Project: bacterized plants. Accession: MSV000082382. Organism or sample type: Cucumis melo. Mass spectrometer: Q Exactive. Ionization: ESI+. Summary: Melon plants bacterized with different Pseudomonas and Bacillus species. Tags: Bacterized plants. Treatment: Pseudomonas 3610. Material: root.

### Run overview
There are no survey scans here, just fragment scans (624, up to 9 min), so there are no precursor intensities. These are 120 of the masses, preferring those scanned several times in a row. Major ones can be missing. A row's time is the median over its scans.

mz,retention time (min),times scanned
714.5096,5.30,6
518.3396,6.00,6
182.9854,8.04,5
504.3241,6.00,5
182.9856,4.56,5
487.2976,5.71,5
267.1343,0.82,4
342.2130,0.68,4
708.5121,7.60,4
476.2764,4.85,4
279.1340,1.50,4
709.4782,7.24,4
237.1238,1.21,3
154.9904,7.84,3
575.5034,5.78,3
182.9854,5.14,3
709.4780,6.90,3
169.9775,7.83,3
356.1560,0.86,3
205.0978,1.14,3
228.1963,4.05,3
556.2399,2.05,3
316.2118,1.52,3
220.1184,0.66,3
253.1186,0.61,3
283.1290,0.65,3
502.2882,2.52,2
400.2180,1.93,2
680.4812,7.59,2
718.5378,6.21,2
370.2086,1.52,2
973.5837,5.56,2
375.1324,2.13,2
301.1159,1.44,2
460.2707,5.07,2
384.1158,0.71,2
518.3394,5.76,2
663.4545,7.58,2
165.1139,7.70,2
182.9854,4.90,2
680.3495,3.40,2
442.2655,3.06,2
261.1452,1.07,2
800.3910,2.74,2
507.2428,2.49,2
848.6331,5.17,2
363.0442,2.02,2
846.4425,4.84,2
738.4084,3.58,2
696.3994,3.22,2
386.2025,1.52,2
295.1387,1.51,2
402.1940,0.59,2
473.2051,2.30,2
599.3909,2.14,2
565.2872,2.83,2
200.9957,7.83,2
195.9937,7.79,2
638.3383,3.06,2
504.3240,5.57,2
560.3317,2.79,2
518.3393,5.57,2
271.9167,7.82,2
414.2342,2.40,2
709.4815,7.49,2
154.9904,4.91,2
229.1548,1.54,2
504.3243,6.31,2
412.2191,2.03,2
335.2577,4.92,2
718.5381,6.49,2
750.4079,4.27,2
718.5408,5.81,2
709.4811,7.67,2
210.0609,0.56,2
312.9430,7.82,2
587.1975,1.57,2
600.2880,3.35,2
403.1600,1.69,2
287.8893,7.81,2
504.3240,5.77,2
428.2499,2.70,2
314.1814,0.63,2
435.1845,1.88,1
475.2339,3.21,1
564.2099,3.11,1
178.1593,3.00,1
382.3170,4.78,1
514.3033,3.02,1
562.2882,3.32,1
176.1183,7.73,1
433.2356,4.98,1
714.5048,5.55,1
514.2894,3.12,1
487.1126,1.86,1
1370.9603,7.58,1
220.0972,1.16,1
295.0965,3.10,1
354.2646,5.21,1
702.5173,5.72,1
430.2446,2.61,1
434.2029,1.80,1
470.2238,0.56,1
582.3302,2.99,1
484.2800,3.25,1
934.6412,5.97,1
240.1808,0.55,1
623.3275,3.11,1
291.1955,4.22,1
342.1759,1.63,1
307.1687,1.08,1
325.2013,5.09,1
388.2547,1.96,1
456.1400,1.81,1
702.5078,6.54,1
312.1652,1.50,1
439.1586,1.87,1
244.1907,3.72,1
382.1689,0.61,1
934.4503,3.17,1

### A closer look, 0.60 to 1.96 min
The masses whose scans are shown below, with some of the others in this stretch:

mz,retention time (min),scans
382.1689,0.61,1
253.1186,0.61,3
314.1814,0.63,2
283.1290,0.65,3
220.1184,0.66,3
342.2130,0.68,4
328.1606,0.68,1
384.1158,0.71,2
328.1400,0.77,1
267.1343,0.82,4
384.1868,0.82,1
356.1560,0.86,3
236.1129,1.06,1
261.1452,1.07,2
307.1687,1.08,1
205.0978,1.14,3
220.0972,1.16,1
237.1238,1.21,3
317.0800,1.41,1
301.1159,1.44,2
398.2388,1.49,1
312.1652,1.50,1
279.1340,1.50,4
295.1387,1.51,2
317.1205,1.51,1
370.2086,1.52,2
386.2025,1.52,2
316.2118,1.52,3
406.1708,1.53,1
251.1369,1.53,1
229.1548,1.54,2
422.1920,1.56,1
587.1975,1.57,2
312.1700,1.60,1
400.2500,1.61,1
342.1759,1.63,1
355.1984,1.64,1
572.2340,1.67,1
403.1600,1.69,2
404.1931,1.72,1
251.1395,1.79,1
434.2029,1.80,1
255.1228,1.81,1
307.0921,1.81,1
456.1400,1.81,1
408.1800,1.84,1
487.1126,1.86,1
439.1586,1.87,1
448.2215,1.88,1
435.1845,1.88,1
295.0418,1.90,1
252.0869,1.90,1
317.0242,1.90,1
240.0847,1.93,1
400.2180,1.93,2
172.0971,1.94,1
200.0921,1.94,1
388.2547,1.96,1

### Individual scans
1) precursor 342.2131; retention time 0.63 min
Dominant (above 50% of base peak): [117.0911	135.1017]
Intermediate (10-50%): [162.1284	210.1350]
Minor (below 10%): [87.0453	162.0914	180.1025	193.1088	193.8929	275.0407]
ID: Formula candidates: C14H32NO8+, score 0.52. Top candidate: [M+NH4]+ of C14H28O8. Under C14H32NO8+: fragments: 180.1025 C10H14NO2+, 162.1284 C11H16N+, 162.0914 C10H12NO+, 135.1017 C6H15O3+, 117.0911 C6H13O2+. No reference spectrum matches.

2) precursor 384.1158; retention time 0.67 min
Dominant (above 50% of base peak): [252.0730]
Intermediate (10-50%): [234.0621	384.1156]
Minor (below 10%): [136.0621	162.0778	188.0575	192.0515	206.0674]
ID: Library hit: S-N6-succinyladenosine; C14H17N5O8; [M+H]+; O=C(O)CC(Nc1ncnc2c1ncn2C1OC(CO)C(O)C1O)C(=O)O. (Nucleosides, nucleotides, and analogues / Purine nucleosides).
Assigned peaks: 136.0621 C5H6N5+ protonated adenine | 162.0778 C7H8N5+ | 188.0575 C8H6N5O+ | 192.0515 C7H6N5O2+ | 206.0674 C8H8N5O2+ | 252.0730 C9H10N5O4+ (*n1cnc2c(NC(CC(=O)O)C(=O)O)ncnc21) | 384.1156 precursor

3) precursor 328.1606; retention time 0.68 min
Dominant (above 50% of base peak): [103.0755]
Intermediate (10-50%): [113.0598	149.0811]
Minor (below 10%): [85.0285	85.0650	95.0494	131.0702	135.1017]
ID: Composition C12H26NO9+; not identified further. (p = 0.99).
Assigned peaks: 85.0285 C4H5O2+ | 85.0650 C5H9O+ | 95.0494 C6H7O+ | 103.0755 C5H11O2+ | 113.0598 C6H9O2+ | 131.0702 C6H11O3+ | 135.1017 C6H15O3+ | 149.0811 C6H13O4+

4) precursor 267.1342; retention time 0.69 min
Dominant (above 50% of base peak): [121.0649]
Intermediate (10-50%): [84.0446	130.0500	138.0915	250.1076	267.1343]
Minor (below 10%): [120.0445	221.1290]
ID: [M+H]+ of C13H18N2O4, probably gamma-glutamyltyramine, NC(CCC(=O)NCCc1ccc(O)cc1)C(=O)O. (p = 0.72). Class: Carboxylic acids and derivatives.
Candidates for C13H18N2O4 [M+H]+, with the chance of each: gamma-glutamyltyramine, NC(CCC(=O)NCCc1ccc(O)cc1)C(=O)O, p=0.72 | NC(=O)CCC(NCCc1ccc(O)cc1)C(=O)O, p=0.03 | none of these, p=0.25
Assigned peaks: 84.0446 C4H6NO+ | 120.0445 C7H6NO+ | 121.0649 C8H9O+ (*CCc1ccc(O)cc1) | 130.0500 C5H8NO3+ (*C(=O)CCC(N)C(=O)O) | 138.0915 C8H12NO+ (*NCCc1ccc(O)cc1) | 221.1290 C12H17N2O2+ loss of CH2O2 | 250.1076 C13H16NO4+ loss of NH3 | 267.1343 precursor

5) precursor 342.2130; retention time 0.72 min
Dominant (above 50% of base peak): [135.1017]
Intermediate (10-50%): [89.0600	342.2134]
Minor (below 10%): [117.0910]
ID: Ion formula probably C14H32NO8+. This ion alone may not settle the call. (p = 0.72).
Assigned peaks: 89.0600 C4H9O2+ | 117.0910 C6H13O2+ | 135.1017 C6H15O3+ | 342.2134 precursor

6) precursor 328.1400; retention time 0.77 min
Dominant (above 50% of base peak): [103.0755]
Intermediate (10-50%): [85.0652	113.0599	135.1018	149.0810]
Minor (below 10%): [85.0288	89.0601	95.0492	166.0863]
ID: Ion formula probably C15H22NO7+. (p = 0.52).
Assigned peaks: 85.0652 C5H9O+ | 95.0492 C6H7O+ | 103.0755 C5H11O2+ | 113.0599 C6H9O2+ | 135.1018 C6H15O3+ | 149.0810 C6H13O4+

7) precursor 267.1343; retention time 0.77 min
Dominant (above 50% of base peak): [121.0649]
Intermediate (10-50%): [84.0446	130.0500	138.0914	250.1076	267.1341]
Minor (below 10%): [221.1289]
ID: [M+H]+ of C13H18N2O4, probably gamma-glutamyltyramine, NC(CCC(=O)NCCc1ccc(O)cc1)C(=O)O. (p = 0.72). Class: Carboxylic acids and derivatives.
Candidates for C13H18N2O4 [M+H]+, with the chance of each: gamma-glutamyltyramine, NC(CCC(=O)NCCc1ccc(O)cc1)C(=O)O, p=0.72 | NC(=O)CCC(NCCc1ccc(O)cc1)C(=O)O, p=0.03 | none of these, p=0.25
Assigned peaks: 84.0446 C4H6NO+ | 121.0649 C8H9O+ (*CCc1ccc(O)cc1) | 130.0500 C5H8NO3+ (*C(=O)CCC(N)C(=O)O) | 138.0914 C8H12NO+ (*NCCc1ccc(O)cc1) | 221.1289 C12H17N2O2+ loss of CH2O2 | 250.1076 C13H16NO4+ loss of NH3 | 267.1341 precursor

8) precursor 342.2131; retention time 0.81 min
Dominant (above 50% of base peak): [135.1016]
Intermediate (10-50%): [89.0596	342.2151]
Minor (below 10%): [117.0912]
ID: Ion formula probably C14H32NO8+. This ion alone may not settle the call. (p = 0.55).
Assigned peaks: 89.0596 C4H9O2+ | 117.0912 C6H13O2+ | 135.1016 C6H15O3+ | 342.2151 precursor

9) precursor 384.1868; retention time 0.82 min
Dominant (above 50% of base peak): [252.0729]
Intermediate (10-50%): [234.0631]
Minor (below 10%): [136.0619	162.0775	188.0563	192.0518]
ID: Low-mass fragments fit 162.0775 C7H8N5+, 136.0619 C5H6N5+. Formula: undetermined. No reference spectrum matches.

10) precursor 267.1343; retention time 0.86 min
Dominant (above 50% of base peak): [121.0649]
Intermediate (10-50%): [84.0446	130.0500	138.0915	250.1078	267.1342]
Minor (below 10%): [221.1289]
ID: [M+H]+ of C13H18N2O4, probably gamma-glutamyltyramine, NC(CCC(=O)NCCc1ccc(O)cc1)C(=O)O. (p = 0.72). Class: Carboxylic acids and derivatives.
Candidates for C13H18N2O4 [M+H]+, with the chance of each: gamma-glutamyltyramine, NC(CCC(=O)NCCc1ccc(O)cc1)C(=O)O, p=0.72 | NC(=O)CCC(NCCc1ccc(O)cc1)C(=O)O, p=0.03 | none of these, p=0.25
Assigned peaks: 84.0446 C4H6NO+ | 121.0649 C8H9O+ (*CCc1ccc(O)cc1) | 130.0500 C5H8NO3+ (*C(=O)CCC(N)C(=O)O) | 138.0915 C8H12NO+ (*NCCc1ccc(O)cc1) | 221.1289 C12H17N2O2+ loss of CH2O2 | 250.1078 C13H16NO4+ loss of NH3 | 267.1342 precursor

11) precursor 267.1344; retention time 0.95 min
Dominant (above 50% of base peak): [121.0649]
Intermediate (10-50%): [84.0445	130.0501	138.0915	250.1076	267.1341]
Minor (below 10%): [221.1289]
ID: [M+H]+ of C13H18N2O4, probably gamma-glutamyltyramine, NC(CCC(=O)NCCc1ccc(O)cc1)C(=O)O. (p = 0.72). Class: Carboxylic acids and derivatives.
Candidates for C13H18N2O4 [M+H]+, with the chance of each: gamma-glutamyltyramine, NC(CCC(=O)NCCc1ccc(O)cc1)C(=O)O, p=0.72 | NC(=O)CCC(NCCc1ccc(O)cc1)C(=O)O, p=0.03 | none of these, p=0.25
Assigned peaks: 84.0445 C4H6NO+ | 121.0649 C8H9O+ (*CCc1ccc(O)cc1) | 130.0501 C5H8NO3+ (*C(=O)CCC(N)C(=O)O) | 138.0915 C8H12NO+ (*NCCc1ccc(O)cc1) | 221.1289 C12H17N2O2+ loss of CH2O2 | 250.1076 C13H16NO4+ loss of NH3 | 267.1341 precursor

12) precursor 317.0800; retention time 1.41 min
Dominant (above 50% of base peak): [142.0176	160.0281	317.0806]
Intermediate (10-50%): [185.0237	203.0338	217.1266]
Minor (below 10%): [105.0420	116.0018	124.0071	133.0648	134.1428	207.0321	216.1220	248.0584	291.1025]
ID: Formula candidates: C15H14ClN4O2+, score 0.26. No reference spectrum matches.

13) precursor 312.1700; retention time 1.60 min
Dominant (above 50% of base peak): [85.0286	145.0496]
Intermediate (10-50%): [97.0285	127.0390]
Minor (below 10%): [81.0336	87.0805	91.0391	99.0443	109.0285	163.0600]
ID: Low-mass fragments fit 109.0285 C6H5O2+, 97.0285 C5H5O2+, 91.0391 C3H7O3+, 87.0805 C5H11O+, 85.0286 C4H5O2+. Formula candidates: C14H28NNaO3P+, score 0.09. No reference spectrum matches.

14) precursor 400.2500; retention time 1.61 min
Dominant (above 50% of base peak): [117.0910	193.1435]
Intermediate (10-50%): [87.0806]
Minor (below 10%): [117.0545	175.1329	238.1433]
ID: Formula candidates: C24H34NO4+, score 0.66. Top candidate: [M+H]+ of C24H33NO4. Under C24H34NO4+: assigned product ions: 238.1433 C13H20NO3+, 193.1435 C9H21O4+, 175.1329 C9H19O3+, 117.0910 C6H13O2+, 87.0806 C5H11O+. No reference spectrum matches.

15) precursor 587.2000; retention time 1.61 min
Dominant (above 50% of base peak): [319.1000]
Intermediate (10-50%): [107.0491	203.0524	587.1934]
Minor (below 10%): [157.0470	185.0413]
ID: Low-mass fragments fit 107.0491 C7H7O+. Formula candidates: C30H32N2NaO9+, score 0.13. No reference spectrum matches.

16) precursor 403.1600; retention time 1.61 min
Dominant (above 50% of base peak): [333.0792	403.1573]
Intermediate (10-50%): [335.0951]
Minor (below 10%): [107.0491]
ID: [M+Na]+ of C16H28O10; a weak lead is C=CC(C)(C)OC1OC(COC2OCC(O)(CO)C2O)C(O)C(O)C1O or something close to it. (p = 0.59).
Candidates for C16H28O10 [M+Na]+, with the chance of each: C=CC(C)(C)OC1OC(COC2OCC(O)(CO)C2O)C(O)C(O)C1O, p=0.12 | Prenyl apiosyl-(1->6)-glucoside, CC(C)=CCOC1OC(COC2OCC(O)(CO)C2O)C(O)C(O)C1O, p=0.07 | Pentose-Hexose + C5H9, CC(C)=CCOC1OC(COC2OCC(O)C(O)C2O)C(O)C(O)C1O, p=0.05 | none of these, p=0.76
Assigned peaks: 107.0491 C7H7O+ | 333.0792 C11H18NaO10+ loss of C5H10 | 335.0951 C11H20NaO10+ loss of C5H8 | 403.1573 precursor

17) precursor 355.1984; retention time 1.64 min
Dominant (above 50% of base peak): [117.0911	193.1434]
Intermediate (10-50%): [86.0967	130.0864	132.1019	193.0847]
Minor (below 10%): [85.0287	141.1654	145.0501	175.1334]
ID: Formula candidates: C16H27N4O5+, score 0.56. Top candidate: [M+H]+ of C16H26N4O5. Under C16H27N4O5+: assigned ions: 193.1434 C9H21O4+, 175.1334 C9H19O3+, 132.1019 C6H14NO2+, 130.0864 C6H12NO2+, 117.0911 C6H13O2+, 86.0967 C5H12N+, 85.0287 C4H5O2+. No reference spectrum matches.

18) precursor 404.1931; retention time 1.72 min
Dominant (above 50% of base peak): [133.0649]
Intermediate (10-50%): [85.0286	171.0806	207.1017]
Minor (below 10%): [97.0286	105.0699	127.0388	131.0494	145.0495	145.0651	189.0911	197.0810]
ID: Formula candidates: C18H30NO9+, score 0.57. Top candidate: [M+NH4]+ of C18H26O9. Under C18H30NO9+: assigned ions: 207.1017 C12H15O3+, 189.0911 C12H13O2+, 171.0806 C12H11O+, 145.0651 C10H9O+, 133.0649 C9H9O+, 127.0388 C6H7O3+, 105.0699 C8H9+, 97.0286 C5H5O2+, 85.0286 C4H5O2+. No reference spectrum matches. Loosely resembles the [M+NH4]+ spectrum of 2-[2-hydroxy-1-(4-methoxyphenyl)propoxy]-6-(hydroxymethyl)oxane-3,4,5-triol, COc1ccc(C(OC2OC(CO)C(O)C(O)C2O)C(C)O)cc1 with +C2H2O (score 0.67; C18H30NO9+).

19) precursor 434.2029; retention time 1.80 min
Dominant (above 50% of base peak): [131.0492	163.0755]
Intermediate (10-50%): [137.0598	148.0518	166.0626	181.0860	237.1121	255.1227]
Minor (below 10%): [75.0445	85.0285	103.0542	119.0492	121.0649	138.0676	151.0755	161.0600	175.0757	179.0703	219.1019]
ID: [M+NH4]+ of C19H28O10; a weak lead is COc1cc(C=CCO)ccc1OC(CO)COC1OC(CO)C(O)C(O)C1O or something close to it. (p = 0.52).
Candidates for C19H28O10 [M+NH4]+, with the chance of each: COc1cc(C=CCO)ccc1OC(CO)COC1OC(CO)C(O)C(O)C1O, p=0.28 | COc1cc(C=CCOC(CO)COC2OC(CO)C(O)C(O)C2O)ccc1O, p=0.13 | none of these, p=0.59
Assigned peaks: 85.0285 C4H5O2+ | 103.0542 C8H7+ | 119.0492 C8H7O+ | 121.0649 C8H9O+ | 131.0492 C9H7O+ | 137.0598 C8H9O2+ | 148.0518 C9H8O2+• | 151.0755 C9H11O2+ | 161.0600 C10H9O2+ | 163.0755 C10H11O2+ | 166.0626 C9H10O3+• | 179.0703 C10H11O3+ | 181.0860 C10H13O3+ | 219.1019 C13H15O3+ | 237.1121 C13H17O4+ | 255.1227 C13H19O5+

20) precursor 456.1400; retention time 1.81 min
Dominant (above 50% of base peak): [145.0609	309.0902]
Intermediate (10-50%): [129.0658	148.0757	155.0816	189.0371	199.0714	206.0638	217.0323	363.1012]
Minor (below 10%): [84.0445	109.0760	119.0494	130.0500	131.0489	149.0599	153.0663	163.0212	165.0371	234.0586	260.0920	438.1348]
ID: Low-mass fragments fit 155.0816 C7H11N2O2+, 153.0663 C7H9N2O2+, 145.0609 C5H9N2O3+, 130.0500 C5H8NO3+, 129.0658 C5H9N2O2+, 109.0760 C6H9N2+. Formula: undetermined. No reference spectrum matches.

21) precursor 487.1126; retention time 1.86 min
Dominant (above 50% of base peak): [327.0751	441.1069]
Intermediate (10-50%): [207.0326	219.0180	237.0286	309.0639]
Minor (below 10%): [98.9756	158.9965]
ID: Reads as metal adduct ion. (p = 0.55)

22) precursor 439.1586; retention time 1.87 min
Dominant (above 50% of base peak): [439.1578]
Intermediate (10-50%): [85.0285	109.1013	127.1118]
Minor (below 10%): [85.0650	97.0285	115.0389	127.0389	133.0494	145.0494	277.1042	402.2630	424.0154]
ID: Elutes with scan 19, and together they fit one molecule, C19H28O10, as [M+NH4]+ there and [M+Na]+ here. The ion is then C19H28NaO10+.
Assigned peaks: 85.0285 C4H5O2+ | 85.0650 C5H9O+ | 97.0285 C5H5O2+ | 109.1013 C8H13+ | 115.0389 C5H7O3+ | 127.0389 C6H7O3+ | 127.1118 C8H15O+ | 133.0494 C5H9O4+ | 145.0494 C6H9O4+ | 277.1042 C13H18NaO5+ | 439.1578 precursor

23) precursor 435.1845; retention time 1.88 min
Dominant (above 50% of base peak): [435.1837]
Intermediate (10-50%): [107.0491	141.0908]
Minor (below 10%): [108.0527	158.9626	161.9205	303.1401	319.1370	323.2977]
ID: C17H32NaO11+; most likely C17H32O11 as [M+Na]+. No structure assigned. (p = 0.81). Class: Fatty Acyls. This ion alone may not settle the call.
Assigned peaks: 107.0491 C7H7O+ | 141.0908 C8H13O2+ | 319.1370 C12H24NaO8+ | 435.1837 precursor

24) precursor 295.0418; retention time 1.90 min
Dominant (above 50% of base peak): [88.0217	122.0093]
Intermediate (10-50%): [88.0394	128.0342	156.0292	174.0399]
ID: Ion formula probably C9H15N2O5S2+. This ion alone may not settle the call. (p = 0.72).
Assigned peaks: 88.0217 C3H6NS+ | 88.0394 C3H6NO2+ | 128.0342 C5H6NO3+ | 156.0292 C6H6NO4+

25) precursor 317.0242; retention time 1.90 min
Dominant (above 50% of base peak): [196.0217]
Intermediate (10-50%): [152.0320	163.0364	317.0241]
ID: Ion formula probably C9H14N2NaO5S2+. (p = 0.73). Class: Carboxylic acids and derivatives.
Assigned peaks: 152.0320 C5H7NNaO3+ | 317.0241 precursor

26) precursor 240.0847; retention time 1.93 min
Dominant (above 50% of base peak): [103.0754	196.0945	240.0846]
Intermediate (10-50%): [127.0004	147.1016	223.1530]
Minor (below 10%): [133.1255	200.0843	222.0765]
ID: C9H15NNaO5+; most likely C9H15NO5 as [M+Na]+. No structure assigned. (p = 0.72).
Candidates for C9H15NO5 [M+Na]+, with the chance of each: 2-[(2-carboxyacetyl)amino]-3-methylpentanoic acid, CCC(C)C(NC(=O)CC(=O)O)C(=O)O (in silico), p=0.14 | 2-[(2-carboxyacetyl)amino]-4-methylpentanoic acid, CC(C)CC(NC(=O)CC(=O)O)C(=O)O (in silico), p=0.04 | none of these, p=0.82
Assigned peaks: 103.0754 C5H11O2+ | 127.0004 C3H4NaO4+ | 147.1016 C7H15O3+ loss of C2NNaO2 | 196.0945 C8H15NNaO3+ loss of CO2 | 240.0846 precursor

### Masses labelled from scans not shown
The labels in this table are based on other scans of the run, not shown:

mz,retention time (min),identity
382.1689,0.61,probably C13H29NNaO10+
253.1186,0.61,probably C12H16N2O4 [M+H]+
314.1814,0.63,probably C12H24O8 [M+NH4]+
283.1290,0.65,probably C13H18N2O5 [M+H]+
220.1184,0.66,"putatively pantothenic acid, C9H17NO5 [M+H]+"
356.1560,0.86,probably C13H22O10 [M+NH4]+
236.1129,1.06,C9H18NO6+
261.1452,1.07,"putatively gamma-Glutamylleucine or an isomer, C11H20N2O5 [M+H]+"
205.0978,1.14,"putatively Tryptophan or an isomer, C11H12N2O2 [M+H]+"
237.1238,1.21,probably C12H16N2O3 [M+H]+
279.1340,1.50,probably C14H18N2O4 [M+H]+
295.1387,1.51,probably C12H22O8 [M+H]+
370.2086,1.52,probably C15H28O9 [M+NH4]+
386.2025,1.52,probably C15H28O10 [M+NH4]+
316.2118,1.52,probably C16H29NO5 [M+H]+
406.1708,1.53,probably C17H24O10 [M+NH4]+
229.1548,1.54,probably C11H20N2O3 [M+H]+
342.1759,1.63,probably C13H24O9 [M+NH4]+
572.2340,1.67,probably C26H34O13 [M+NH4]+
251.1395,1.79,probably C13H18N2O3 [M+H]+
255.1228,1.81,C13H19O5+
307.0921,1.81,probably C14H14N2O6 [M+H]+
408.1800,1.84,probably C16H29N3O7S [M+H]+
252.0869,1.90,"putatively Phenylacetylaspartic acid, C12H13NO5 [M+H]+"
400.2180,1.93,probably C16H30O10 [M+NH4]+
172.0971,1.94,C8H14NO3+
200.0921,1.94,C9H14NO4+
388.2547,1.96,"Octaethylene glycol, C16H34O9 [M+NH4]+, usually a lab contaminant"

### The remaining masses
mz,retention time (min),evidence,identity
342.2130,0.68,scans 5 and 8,tentatively C14H32NO8+
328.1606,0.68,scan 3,C12H26NO9+
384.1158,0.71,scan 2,"putatively S-N6-succinyladenosine, C14H17N5O8 [M+H]+"
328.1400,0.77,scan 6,tentatively C15H22NO7+
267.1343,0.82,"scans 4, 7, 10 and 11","likely gamma-glutamyltyramine, C13H18N2O4 [M+H]+"
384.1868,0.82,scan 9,unlabelled
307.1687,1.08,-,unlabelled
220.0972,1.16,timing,probably [M+H-NH3]+ of the molecule that gives 237.1238 (C12H16N2O3)
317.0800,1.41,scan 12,unlabelled
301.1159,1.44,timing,probably [M+Na]+ of the molecule that gives 279.1340 (C14H18N2O4)
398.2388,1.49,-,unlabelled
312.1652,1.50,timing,probably [M+NH4]+ of the molecule that gives 295.1387 (C12H22O8)
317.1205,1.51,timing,probably [M+Na]+ of the molecule that gives 295.1387 (C12H22O8)
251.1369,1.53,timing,probably [M+Na]+ of the molecule that gives 229.1548 (C11H20N2O3)
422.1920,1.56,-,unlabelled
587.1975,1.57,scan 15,unlabelled
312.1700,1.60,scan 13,unlabelled
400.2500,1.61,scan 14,unlabelled
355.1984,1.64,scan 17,unlabelled
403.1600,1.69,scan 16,"tentatively C=CC(C)(C)OC1OC(COC2OCC(O)(CO)C2O)C(O)C(O)C1O or an isomer, C16H28O10 [M+Na]+"
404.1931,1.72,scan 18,unlabelled
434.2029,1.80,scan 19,"tentatively COc1cc(C=CCO)ccc1OC(CO)COC1OC(CO)C(O)C(O)C1O or an isomer, C19H28O10 [M+NH4]+"
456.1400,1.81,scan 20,unlabelled
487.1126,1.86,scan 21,probably a metal adduct ion
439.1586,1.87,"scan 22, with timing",probably [M+Na]+ of the molecule that gives 434.2029 (tentatively COc1cc(C=CCO)ccc1OC(CO)COC1OC(CO)C(O)C(O)C1O or an isomer)
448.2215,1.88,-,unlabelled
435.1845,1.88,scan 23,probably C17H32O11 [M+Na]+
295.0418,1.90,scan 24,tentatively C9H15N2O5S2+
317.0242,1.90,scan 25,tentatively C9H14N2NaO5S2+
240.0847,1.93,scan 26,probably C9H15NO5 [M+Na]+

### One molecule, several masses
- At 1.21 min, 2 masses probably come from one molecule, C12H16N2O3: 237.1238 [M+H]+ and 220.0972 [M+H-NH3]+.
- At 1.50 min, 2 masses probably come from one molecule, C14H18N2O4: 279.1340 [M+H]+ and 301.1159 [M+Na]+.
- At 1.51 min, 3 masses probably come from one molecule, C12H22O8: 295.1387 [M+H]+, 317.1205 [M+Na]+ and 312.1652 [M+NH4]+.
- At 1.54 min, 2 masses probably come from one molecule, C11H20N2O3: 229.1548 [M+H]+ and 251.1369 [M+Na]+.
- At 1.80 min, 2 masses probably come from one molecule, tentatively COc1cc(C=CCO)ccc1OC(CO)COC1OC(CO)C(O)C(O)C1O or an isomer (C19H28O10): 434.2029 [M+NH4]+ and 439.1586 [M+Na]+.